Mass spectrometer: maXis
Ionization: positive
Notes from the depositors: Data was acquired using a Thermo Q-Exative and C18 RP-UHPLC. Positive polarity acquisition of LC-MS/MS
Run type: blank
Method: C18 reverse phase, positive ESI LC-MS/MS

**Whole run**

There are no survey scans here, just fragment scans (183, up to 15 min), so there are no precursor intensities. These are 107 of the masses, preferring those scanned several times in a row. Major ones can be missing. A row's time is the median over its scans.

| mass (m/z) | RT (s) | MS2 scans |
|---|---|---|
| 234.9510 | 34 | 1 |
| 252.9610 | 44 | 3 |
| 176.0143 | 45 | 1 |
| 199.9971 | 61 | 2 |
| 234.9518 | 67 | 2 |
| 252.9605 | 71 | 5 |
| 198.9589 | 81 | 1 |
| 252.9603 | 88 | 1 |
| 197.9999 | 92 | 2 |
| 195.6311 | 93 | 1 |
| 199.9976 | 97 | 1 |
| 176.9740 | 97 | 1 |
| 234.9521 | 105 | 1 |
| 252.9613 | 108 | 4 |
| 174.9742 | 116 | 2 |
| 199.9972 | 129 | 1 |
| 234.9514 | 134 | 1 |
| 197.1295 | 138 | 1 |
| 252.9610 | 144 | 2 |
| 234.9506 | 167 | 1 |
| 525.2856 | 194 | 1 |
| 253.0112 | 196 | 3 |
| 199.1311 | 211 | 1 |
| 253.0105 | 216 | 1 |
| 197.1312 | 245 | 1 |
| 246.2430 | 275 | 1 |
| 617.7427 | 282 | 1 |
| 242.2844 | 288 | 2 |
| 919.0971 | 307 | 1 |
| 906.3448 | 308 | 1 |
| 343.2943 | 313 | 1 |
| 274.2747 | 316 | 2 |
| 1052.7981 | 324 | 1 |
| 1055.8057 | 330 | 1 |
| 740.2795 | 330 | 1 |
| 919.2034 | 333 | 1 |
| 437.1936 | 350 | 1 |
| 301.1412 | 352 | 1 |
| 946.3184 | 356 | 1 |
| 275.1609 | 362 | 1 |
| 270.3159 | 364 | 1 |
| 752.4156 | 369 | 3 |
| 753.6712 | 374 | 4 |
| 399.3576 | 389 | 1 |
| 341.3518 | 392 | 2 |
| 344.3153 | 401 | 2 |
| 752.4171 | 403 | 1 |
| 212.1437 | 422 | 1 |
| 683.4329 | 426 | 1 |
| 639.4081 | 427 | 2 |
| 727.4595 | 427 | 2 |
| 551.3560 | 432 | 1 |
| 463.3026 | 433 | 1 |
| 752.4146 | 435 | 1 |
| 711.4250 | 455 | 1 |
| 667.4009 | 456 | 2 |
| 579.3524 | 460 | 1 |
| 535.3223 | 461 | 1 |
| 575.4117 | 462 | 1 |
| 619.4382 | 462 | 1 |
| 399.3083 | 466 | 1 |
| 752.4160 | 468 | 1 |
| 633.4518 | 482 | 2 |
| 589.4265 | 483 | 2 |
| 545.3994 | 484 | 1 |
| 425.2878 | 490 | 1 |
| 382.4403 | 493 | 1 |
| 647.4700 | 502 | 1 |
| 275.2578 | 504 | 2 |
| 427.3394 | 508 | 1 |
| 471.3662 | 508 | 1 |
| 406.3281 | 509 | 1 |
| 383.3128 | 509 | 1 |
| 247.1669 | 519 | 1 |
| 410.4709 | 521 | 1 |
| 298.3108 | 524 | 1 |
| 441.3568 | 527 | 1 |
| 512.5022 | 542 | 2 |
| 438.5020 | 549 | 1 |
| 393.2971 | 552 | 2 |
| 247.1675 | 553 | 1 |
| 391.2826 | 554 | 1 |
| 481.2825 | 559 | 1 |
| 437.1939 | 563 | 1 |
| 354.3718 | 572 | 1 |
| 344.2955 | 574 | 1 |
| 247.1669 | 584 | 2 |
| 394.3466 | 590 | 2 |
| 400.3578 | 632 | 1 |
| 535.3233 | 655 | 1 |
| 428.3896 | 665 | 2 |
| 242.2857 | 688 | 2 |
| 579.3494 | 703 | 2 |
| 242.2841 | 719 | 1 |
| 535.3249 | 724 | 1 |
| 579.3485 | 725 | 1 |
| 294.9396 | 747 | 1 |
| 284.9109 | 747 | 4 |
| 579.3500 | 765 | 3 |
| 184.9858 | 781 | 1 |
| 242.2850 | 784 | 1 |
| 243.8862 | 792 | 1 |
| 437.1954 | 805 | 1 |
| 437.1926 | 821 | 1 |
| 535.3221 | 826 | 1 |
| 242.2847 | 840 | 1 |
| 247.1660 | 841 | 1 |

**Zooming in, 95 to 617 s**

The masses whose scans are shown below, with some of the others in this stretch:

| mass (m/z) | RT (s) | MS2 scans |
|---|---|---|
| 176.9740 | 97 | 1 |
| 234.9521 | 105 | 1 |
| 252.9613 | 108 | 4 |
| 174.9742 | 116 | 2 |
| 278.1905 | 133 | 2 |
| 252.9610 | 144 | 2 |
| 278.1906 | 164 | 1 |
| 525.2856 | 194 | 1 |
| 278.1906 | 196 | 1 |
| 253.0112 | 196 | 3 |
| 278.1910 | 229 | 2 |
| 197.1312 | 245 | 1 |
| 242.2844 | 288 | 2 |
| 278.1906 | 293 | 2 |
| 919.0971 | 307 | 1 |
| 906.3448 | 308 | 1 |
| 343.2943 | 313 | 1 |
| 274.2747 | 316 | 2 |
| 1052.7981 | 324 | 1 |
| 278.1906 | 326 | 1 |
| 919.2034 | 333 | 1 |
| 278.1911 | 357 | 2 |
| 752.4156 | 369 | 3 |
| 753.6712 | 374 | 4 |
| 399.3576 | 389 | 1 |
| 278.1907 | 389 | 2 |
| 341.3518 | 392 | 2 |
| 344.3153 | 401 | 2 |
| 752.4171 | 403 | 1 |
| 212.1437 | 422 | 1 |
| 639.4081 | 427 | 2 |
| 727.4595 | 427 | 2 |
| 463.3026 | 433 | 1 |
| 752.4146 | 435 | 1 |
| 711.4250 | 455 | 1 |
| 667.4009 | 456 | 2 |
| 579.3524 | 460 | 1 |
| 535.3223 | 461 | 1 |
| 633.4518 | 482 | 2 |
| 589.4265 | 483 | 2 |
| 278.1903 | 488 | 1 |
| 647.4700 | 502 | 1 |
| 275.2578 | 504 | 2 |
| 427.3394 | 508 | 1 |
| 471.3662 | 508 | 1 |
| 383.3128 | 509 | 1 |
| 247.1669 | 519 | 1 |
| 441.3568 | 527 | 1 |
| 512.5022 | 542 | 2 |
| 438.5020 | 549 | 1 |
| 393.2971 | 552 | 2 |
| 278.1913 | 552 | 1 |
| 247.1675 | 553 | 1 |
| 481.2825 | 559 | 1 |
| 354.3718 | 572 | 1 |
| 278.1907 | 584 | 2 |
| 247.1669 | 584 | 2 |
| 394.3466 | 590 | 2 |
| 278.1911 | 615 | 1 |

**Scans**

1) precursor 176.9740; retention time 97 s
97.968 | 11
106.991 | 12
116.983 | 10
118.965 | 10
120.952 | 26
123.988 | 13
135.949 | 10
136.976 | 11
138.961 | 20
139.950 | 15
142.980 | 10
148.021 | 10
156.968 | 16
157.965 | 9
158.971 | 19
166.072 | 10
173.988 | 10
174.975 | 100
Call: Precursor loses HF to 156.968.

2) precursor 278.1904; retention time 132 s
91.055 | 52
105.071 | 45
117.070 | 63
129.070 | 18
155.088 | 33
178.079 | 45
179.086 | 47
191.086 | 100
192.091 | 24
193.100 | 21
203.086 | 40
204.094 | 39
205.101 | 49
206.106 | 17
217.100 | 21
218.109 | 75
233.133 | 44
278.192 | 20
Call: Composition C20H24N+; not identified further. Estimated probability 1.00.
Fragment ions:
278.192 precursor
233.133 C18H17+ loss of C2H7N
218.109 C17H14+•
205.101 C16H13+ loss of C4H11N
204.094 C16H12+•
191.086 C15H11+ loss of C5H13N
179.086 C14H11+ loss of C6H13N
178.079 C14H10+•
129.070 C10H9+
117.070 C9H9+
105.071 C8H9+
91.055 C7H7+

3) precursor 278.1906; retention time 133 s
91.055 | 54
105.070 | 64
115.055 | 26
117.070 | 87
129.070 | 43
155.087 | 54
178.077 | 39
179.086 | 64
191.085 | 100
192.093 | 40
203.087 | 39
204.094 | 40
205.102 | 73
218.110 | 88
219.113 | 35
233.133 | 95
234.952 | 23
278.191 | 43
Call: Composition C20H24N+; not identified further. Estimated probability 1.00.
Fragment ions:
278.191 precursor
233.133 C18H17+ loss of C2H7N
218.110 C17H14+•
205.102 C16H13+ loss of C4H11N
204.094 C16H12+•
192.093 C15H12+•
191.085 C15H11+ loss of C5H13N
179.086 C14H11+ loss of C6H13N
155.087 C12H11+
129.070 C10H9+
117.070 C9H9+
115.055 C9H7+
105.070 C8H9+
91.055 C7H7+

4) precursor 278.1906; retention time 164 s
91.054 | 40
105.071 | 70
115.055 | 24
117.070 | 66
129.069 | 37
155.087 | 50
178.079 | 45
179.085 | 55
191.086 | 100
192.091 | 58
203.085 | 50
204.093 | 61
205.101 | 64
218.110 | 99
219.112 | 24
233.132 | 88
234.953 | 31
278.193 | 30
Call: Composition C20H24N+; not identified further. Estimated probability 1.00. Likely class: Dibenzocycloheptenes.
Fragment ions:
278.193 precursor
233.132 C18H17+ loss of C2H7N
218.110 C17H14+•
205.101 C16H13+ loss of C4H11N
204.093 C16H12+•
191.086 C15H11+ loss of C5H13N
179.085 C14H11+ loss of C6H13N
178.079 C14H10+•
155.087 C12H11+
129.069 C10H9+
117.070 C9H9+
115.055 C9H7+
105.071 C8H9+
91.054 C7H7+

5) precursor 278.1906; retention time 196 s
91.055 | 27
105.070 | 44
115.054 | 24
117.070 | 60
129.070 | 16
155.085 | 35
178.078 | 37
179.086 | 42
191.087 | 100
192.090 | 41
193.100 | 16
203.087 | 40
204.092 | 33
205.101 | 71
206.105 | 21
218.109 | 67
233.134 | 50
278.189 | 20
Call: Composition C20H24N+; not identified further. Estimated probability 1.00.
Fragment ions:
278.189 precursor
233.134 C18H17+ loss of C2H7N
218.109 C17H14+•
205.101 C16H13+ loss of C4H11N
191.087 C15H11+ loss of C5H13N
179.086 C14H11+ loss of C6H13N
178.078 C14H10+•
155.085 C12H11+
129.070 C10H9+
117.070 C9H9+
115.054 C9H7+
105.070 C8H9+
91.055 C7H7+

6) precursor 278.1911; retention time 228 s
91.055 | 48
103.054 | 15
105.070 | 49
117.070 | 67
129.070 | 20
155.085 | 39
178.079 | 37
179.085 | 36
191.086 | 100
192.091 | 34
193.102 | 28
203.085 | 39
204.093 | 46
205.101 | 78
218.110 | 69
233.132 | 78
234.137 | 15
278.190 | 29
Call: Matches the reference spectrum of Amitriptyline. Formula C20H23N, ion [M+H]+, structure CN(C)CCC=C1c2ccccc2CCc2ccccc21.
Fragment ions:
278.190 precursor
233.132 C18H17+ loss of C2H7N
218.110 C17H14+•
205.101 C16H13+ from *C=C1c2ccccc2CCc2ccccc21
204.093 C16H12+•
193.102 C15H13+ loss of C5H11N
191.086 C15H11+ loss of C5H13N
179.085 C14H11+ loss of C6H13N
178.079 C14H10+•
155.085 C12H11+
129.070 C10H9+
117.070 C9H9+
105.070 C8H9+
103.054 C8H7+
91.055 C7H7+ benzyl/tropylium

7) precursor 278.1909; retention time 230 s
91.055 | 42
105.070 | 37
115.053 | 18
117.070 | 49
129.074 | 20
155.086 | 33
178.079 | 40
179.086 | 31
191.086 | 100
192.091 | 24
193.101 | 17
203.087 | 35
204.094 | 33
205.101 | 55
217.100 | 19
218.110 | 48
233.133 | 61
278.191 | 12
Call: Composition C20H24N+; not identified further. Estimated probability 1.00.
Fragment ions:
278.191 precursor
233.133 C18H17+ loss of C2H7N
218.110 C17H14+•
205.101 C16H13+ loss of C4H11N
204.094 C16H12+•
193.101 C15H13+ loss of C5H11N
191.086 C15H11+ loss of C5H13N
179.086 C14H11+ loss of C6H13N
178.079 C14H10+•
155.086 C12H11+
117.070 C9H9+
105.070 C8H9+
91.055 C7H7+

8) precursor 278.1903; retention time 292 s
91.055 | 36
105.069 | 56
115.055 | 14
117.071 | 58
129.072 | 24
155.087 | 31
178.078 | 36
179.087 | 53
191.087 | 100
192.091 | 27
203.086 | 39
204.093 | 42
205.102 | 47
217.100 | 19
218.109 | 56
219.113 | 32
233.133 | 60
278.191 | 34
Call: Composition C20H24N+; not identified further. Estimated probability 1.00. Likely class: Dibenzocycloheptenes.
Fragment ions:
278.191 precursor
233.133 C18H17+ loss of C2H7N
218.109 C17H14+•
205.102 C16H13+ loss of C4H11N
204.093 C16H12+•
191.087 C15H11+ loss of C5H13N
179.087 C14H11+ loss of C6H13N
178.078 C14H10+•
155.087 C12H11+
117.071 C9H9+
115.055 C9H7+
105.069 C8H9+
91.055 C7H7+

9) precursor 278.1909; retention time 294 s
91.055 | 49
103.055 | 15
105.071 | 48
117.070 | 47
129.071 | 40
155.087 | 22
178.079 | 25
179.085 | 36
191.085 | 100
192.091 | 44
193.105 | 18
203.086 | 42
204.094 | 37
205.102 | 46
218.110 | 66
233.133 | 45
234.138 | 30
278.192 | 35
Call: Composition C20H24N+; not identified further. Estimated probability 1.00.
Fragment ions:
278.192 precursor
233.133 C18H17+ loss of C2H7N
218.110 C17H14+•
205.102 C16H13+ loss of C4H11N
204.094 C16H12+•
191.085 C15H11+ loss of C5H13N
155.087 C12H11+
129.071 C10H9+
117.070 C9H9+
105.071 C8H9+
103.055 C8H7+
91.055 C7H7+

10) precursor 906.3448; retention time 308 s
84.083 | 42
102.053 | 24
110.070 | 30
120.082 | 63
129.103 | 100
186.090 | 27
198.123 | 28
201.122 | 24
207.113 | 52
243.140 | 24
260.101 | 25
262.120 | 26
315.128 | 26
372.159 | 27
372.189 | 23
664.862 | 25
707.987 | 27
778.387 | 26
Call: Low-mass fragments fit 129.103 C6H13N2O+, 120.082 C8H10N+.

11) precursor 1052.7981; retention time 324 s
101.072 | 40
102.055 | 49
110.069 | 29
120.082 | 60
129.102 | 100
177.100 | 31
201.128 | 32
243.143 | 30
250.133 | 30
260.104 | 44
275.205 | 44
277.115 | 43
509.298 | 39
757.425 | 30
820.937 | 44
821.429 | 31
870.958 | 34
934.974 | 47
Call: Low-mass fragments fit 120.082 C8H10N+, 102.055 C4H8NO2+, 101.072 C4H9N2O+.

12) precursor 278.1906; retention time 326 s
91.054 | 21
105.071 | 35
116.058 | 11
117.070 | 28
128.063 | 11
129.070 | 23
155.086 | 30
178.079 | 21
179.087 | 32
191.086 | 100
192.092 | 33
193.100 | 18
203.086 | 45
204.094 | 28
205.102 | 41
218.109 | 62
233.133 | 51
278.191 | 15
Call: Composition C20H24N+; not identified further. Estimated probability 1.00. Likely class: Dibenzocycloheptenes.
Fragment ions:
278.191 precursor
233.133 C18H17+ loss of C2H7N
218.109 C17H14+•
205.102 C16H13+ loss of C4H11N
204.094 C16H12+•
191.086 C15H11+ loss of C5H13N
179.087 C14H11+ loss of C6H13N
178.079 C14H10+•
155.086 C12H11+
129.070 C10H9+
128.063 C10H8+•
117.070 C9H9+
105.071 C8H9+
91.054 C7H7+

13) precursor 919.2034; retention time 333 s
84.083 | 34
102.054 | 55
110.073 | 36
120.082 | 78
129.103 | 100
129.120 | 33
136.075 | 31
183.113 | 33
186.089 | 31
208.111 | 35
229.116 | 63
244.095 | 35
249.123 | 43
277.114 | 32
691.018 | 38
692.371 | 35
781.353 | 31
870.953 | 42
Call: Low-mass fragments fit 129.103 C6H13N2O+, 120.082 C8H10N+, 102.054 C4H8NO2+.

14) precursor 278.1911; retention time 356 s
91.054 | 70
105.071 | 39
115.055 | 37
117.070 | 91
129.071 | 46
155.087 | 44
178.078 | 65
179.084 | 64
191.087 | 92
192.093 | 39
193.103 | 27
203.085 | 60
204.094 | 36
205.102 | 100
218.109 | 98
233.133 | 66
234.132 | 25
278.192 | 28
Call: Composition C20H24N+; not identified further. Estimated probability 1.00. Likely class: Dibenzocycloheptenes.
Fragment ions:
278.192 precursor
233.133 C18H17+ loss of C2H7N
218.109 C17H14+•
205.102 C16H13+ loss of C4H11N
204.094 C16H12+•
192.093 C15H12+•
191.087 C15H11+ loss of C5H13N
178.078 C14H10+•
155.087 C12H11+
129.071 C10H9+
117.070 C9H9+
115.055 C9H7+
105.071 C8H9+
91.054 C7H7+

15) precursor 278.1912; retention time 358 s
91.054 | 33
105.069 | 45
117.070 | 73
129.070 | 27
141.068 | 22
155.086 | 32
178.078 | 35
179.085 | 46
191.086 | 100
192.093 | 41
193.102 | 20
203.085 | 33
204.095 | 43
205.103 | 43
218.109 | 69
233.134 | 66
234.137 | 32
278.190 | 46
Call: Composition C20H24N+; not identified further. Estimated probability 1.00.
Fragment ions:
278.190 precursor
233.134 C18H17+ loss of C2H7N
218.109 C17H14+•
204.095 C16H12+•
193.102 C15H13+ loss of C5H11N
192.093 C15H12+•
191.086 C15H11+ loss of C5H13N
179.085 C14H11+ loss of C6H13N
178.078 C14H10+•
155.086 C12H11+
129.070 C10H9+
117.070 C9H9+
105.069 C8H9+
91.054 C7H7+

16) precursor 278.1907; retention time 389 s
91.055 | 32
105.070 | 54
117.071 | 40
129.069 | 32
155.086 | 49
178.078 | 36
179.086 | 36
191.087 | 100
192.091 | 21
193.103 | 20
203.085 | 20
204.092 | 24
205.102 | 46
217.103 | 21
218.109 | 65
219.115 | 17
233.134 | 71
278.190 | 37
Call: Composition C20H24N+; not identified further. Estimated probability 1.00. Likely class: Dibenzocycloheptenes.
Fragment ions:
278.190 precursor
233.134 C18H17+ loss of C2H7N
218.109 C17H14+•
205.102 C16H13+ loss of C4H11N
193.103 C15H13+ loss of C5H11N
191.087 C15H11+ loss of C5H13N
179.086 C14H11+ loss of C6H13N
178.078 C14H10+•
155.086 C12H11+
129.069 C10H9+
117.071 C9H9+
105.070 C8H9+
91.055 C7H7+

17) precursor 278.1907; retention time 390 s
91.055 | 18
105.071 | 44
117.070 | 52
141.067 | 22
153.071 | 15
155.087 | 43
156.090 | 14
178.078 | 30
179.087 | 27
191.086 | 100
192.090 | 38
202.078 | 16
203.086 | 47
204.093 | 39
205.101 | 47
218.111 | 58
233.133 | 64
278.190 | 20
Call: Composition C20H24N+; not identified further. Estimated probability 1.00.
Fragment ions:
278.190 precursor
233.133 C18H17+ loss of C2H7N
218.111 C17H14+•
205.101 C16H13+ loss of C4H11N
204.093 C16H12+•
191.086 C15H11+ loss of C5H13N
179.087 C14H11+ loss of C6H13N
178.078 C14H10+•
155.087 C12H11+
153.071 C12H9+
117.070 C9H9+
105.071 C8H9+
91.055 C7H7+

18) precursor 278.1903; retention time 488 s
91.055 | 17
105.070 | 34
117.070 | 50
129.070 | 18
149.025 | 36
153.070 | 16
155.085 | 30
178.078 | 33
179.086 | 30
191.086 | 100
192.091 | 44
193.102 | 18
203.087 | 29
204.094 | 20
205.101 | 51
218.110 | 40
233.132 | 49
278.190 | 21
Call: Composition C20H24N+; not identified further. Estimated probability 1.00.
Fragment ions:
278.190 precursor
233.132 C18H17+ loss of C2H7N
218.110 C17H14+•
205.101 C16H13+ loss of C4H11N
204.094 C16H12+•
193.102 C15H13+ loss of C5H11N
191.086 C15H11+ loss of C5H13N
179.086 C14H11+ loss of C6H13N
178.078 C14H10+•
153.070 C12H9+
129.070 C10H9+
117.070 C9H9+
105.070 C8H9+
91.055 C7H7+

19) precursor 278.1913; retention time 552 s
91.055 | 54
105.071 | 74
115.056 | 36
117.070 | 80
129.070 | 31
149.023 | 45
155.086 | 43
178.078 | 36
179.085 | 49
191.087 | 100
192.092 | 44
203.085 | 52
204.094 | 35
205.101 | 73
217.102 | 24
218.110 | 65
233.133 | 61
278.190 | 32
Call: Composition C20H24N+; not identified further. Estimated probability 1.00.
Fragment ions:
278.190 precursor
233.133 C18H17+ loss of C2H7N
218.110 C17H14+•
205.101 C16H13+ loss of C4H11N
204.094 C16H12+•
191.087 C15H11+ loss of C5H13N
179.085 C14H11+ loss of C6H13N
178.078 C14H10+•
155.086 C12H11+
129.070 C10H9+
117.070 C9H9+
105.071 C8H9+
91.055 C7H7+

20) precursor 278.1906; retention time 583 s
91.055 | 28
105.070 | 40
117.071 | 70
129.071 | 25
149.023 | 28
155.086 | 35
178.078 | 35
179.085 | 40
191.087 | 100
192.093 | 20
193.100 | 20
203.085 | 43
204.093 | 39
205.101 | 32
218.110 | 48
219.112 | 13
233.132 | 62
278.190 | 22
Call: Composition C20H24N+; not identified further. Estimated probability 1.00.
Fragment ions:
278.190 precursor
233.132 C18H17+ loss of C2H7N
218.110 C17H14+•
205.101 C16H13+ loss of C4H11N
204.093 C16H12+•
191.087 C15H11+ loss of C5H13N
179.085 C14H11+ loss of C6H13N
178.078 C14H10+•
155.086 C12H11+
129.071 C10H9+
117.071 C9H9+
105.070 C8H9+
91.055 C7H7+

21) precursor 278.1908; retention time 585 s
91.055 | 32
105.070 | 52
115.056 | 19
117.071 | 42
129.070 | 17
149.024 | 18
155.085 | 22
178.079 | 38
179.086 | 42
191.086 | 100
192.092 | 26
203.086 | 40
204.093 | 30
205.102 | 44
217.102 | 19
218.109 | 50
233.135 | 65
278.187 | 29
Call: Composition C20H24N+; not identified further. Estimated probability 1.00. Likely class: Dibenzocycloheptenes.
Fragment ions:
233.135 C18H17+ loss of C2H7N
218.109 C17H14+•
205.102 C16H13+ loss of C4H11N
204.093 C16H12+•
191.086 C15H11+ loss of C5H13N
179.086 C14H11+ loss of C6H13N
129.070 C10H9+
117.071 C9H9+
105.070 C8H9+
91.055 C7H7+

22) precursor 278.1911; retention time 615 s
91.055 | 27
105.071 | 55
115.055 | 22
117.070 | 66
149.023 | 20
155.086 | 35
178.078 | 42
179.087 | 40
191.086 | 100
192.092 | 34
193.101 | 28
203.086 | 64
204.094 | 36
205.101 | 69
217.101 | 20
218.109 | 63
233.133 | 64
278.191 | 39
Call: Composition C20H24N+; not identified further. Estimated probability 1.00.
Fragment ions:
278.191 precursor
233.133 C18H17+ loss of C2H7N
218.109 C17H14+•
205.101 C16H13+ loss of C4H11N
204.094 C16H12+•
193.101 C15H13+ loss of C5H11N
191.086 C15H11+ loss of C5H13N
179.087 C14H11+ loss of C6H13N
178.078 C14H10+•
155.086 C12H11+
117.070 C9H9+
115.055 C9H7+
105.071 C8H9+
91.055 C7H7+

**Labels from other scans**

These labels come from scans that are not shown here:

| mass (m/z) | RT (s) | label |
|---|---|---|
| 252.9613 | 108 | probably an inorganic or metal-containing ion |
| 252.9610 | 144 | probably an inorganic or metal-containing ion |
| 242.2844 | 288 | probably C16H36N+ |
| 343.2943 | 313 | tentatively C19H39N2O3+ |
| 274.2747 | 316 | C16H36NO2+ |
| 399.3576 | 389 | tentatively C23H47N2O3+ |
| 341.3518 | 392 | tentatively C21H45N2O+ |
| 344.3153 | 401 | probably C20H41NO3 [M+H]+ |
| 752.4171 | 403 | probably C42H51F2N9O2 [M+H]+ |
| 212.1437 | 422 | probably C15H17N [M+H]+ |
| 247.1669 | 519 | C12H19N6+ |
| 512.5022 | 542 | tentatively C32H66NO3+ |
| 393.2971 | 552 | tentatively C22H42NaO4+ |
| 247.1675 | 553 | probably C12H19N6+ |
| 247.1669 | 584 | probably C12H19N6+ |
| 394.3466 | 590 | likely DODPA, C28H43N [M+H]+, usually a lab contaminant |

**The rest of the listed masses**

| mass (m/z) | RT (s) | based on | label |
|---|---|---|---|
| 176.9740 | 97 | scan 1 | not assigned |
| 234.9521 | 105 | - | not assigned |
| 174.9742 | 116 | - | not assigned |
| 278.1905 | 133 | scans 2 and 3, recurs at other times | C20H24N+ (perhaps background, or a peak's tail) |
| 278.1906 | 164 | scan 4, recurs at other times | C20H24N+ (perhaps background, or a peak's tail) |
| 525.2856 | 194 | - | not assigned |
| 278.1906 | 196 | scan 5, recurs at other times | C20H24N+ (perhaps background, or a peak's tail) |
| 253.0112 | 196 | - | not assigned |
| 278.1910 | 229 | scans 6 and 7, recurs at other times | putatively Amitriptyline, C20H23N [M+H]+ (perhaps background, or a peak's tail) |
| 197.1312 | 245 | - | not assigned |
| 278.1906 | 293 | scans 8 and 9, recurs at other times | C20H24N+ (perhaps background, or a peak's tail) |
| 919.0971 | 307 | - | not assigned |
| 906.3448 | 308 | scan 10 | not assigned |
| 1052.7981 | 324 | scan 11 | not assigned |
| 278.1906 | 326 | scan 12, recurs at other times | C20H24N+ (perhaps background, or a peak's tail) |
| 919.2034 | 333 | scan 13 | not assigned |
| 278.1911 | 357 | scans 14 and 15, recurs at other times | C20H24N+ (perhaps background, or a peak's tail) |
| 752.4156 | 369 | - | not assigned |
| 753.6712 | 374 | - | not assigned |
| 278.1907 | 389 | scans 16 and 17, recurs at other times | C20H24N+ (perhaps background, or a peak's tail) |
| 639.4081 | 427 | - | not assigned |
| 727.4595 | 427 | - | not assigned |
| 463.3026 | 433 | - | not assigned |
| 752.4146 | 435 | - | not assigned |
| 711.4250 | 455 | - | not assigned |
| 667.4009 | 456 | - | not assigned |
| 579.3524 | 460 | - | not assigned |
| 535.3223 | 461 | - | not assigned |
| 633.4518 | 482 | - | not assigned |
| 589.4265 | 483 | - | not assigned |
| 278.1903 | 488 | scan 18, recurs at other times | C20H24N+ (perhaps background, or a peak's tail) |
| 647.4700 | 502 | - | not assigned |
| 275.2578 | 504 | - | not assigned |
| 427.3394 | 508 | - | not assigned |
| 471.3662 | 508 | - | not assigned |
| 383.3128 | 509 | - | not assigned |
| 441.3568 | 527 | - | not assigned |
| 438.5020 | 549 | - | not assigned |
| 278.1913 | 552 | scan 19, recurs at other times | C20H24N+ (perhaps background, or a peak's tail) |
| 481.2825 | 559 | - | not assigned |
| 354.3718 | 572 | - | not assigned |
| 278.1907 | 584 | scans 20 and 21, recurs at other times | C20H24N+ (perhaps background, or a peak's tail) |
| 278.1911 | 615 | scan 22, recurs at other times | C20H24N+ (perhaps background, or a peak's tail) |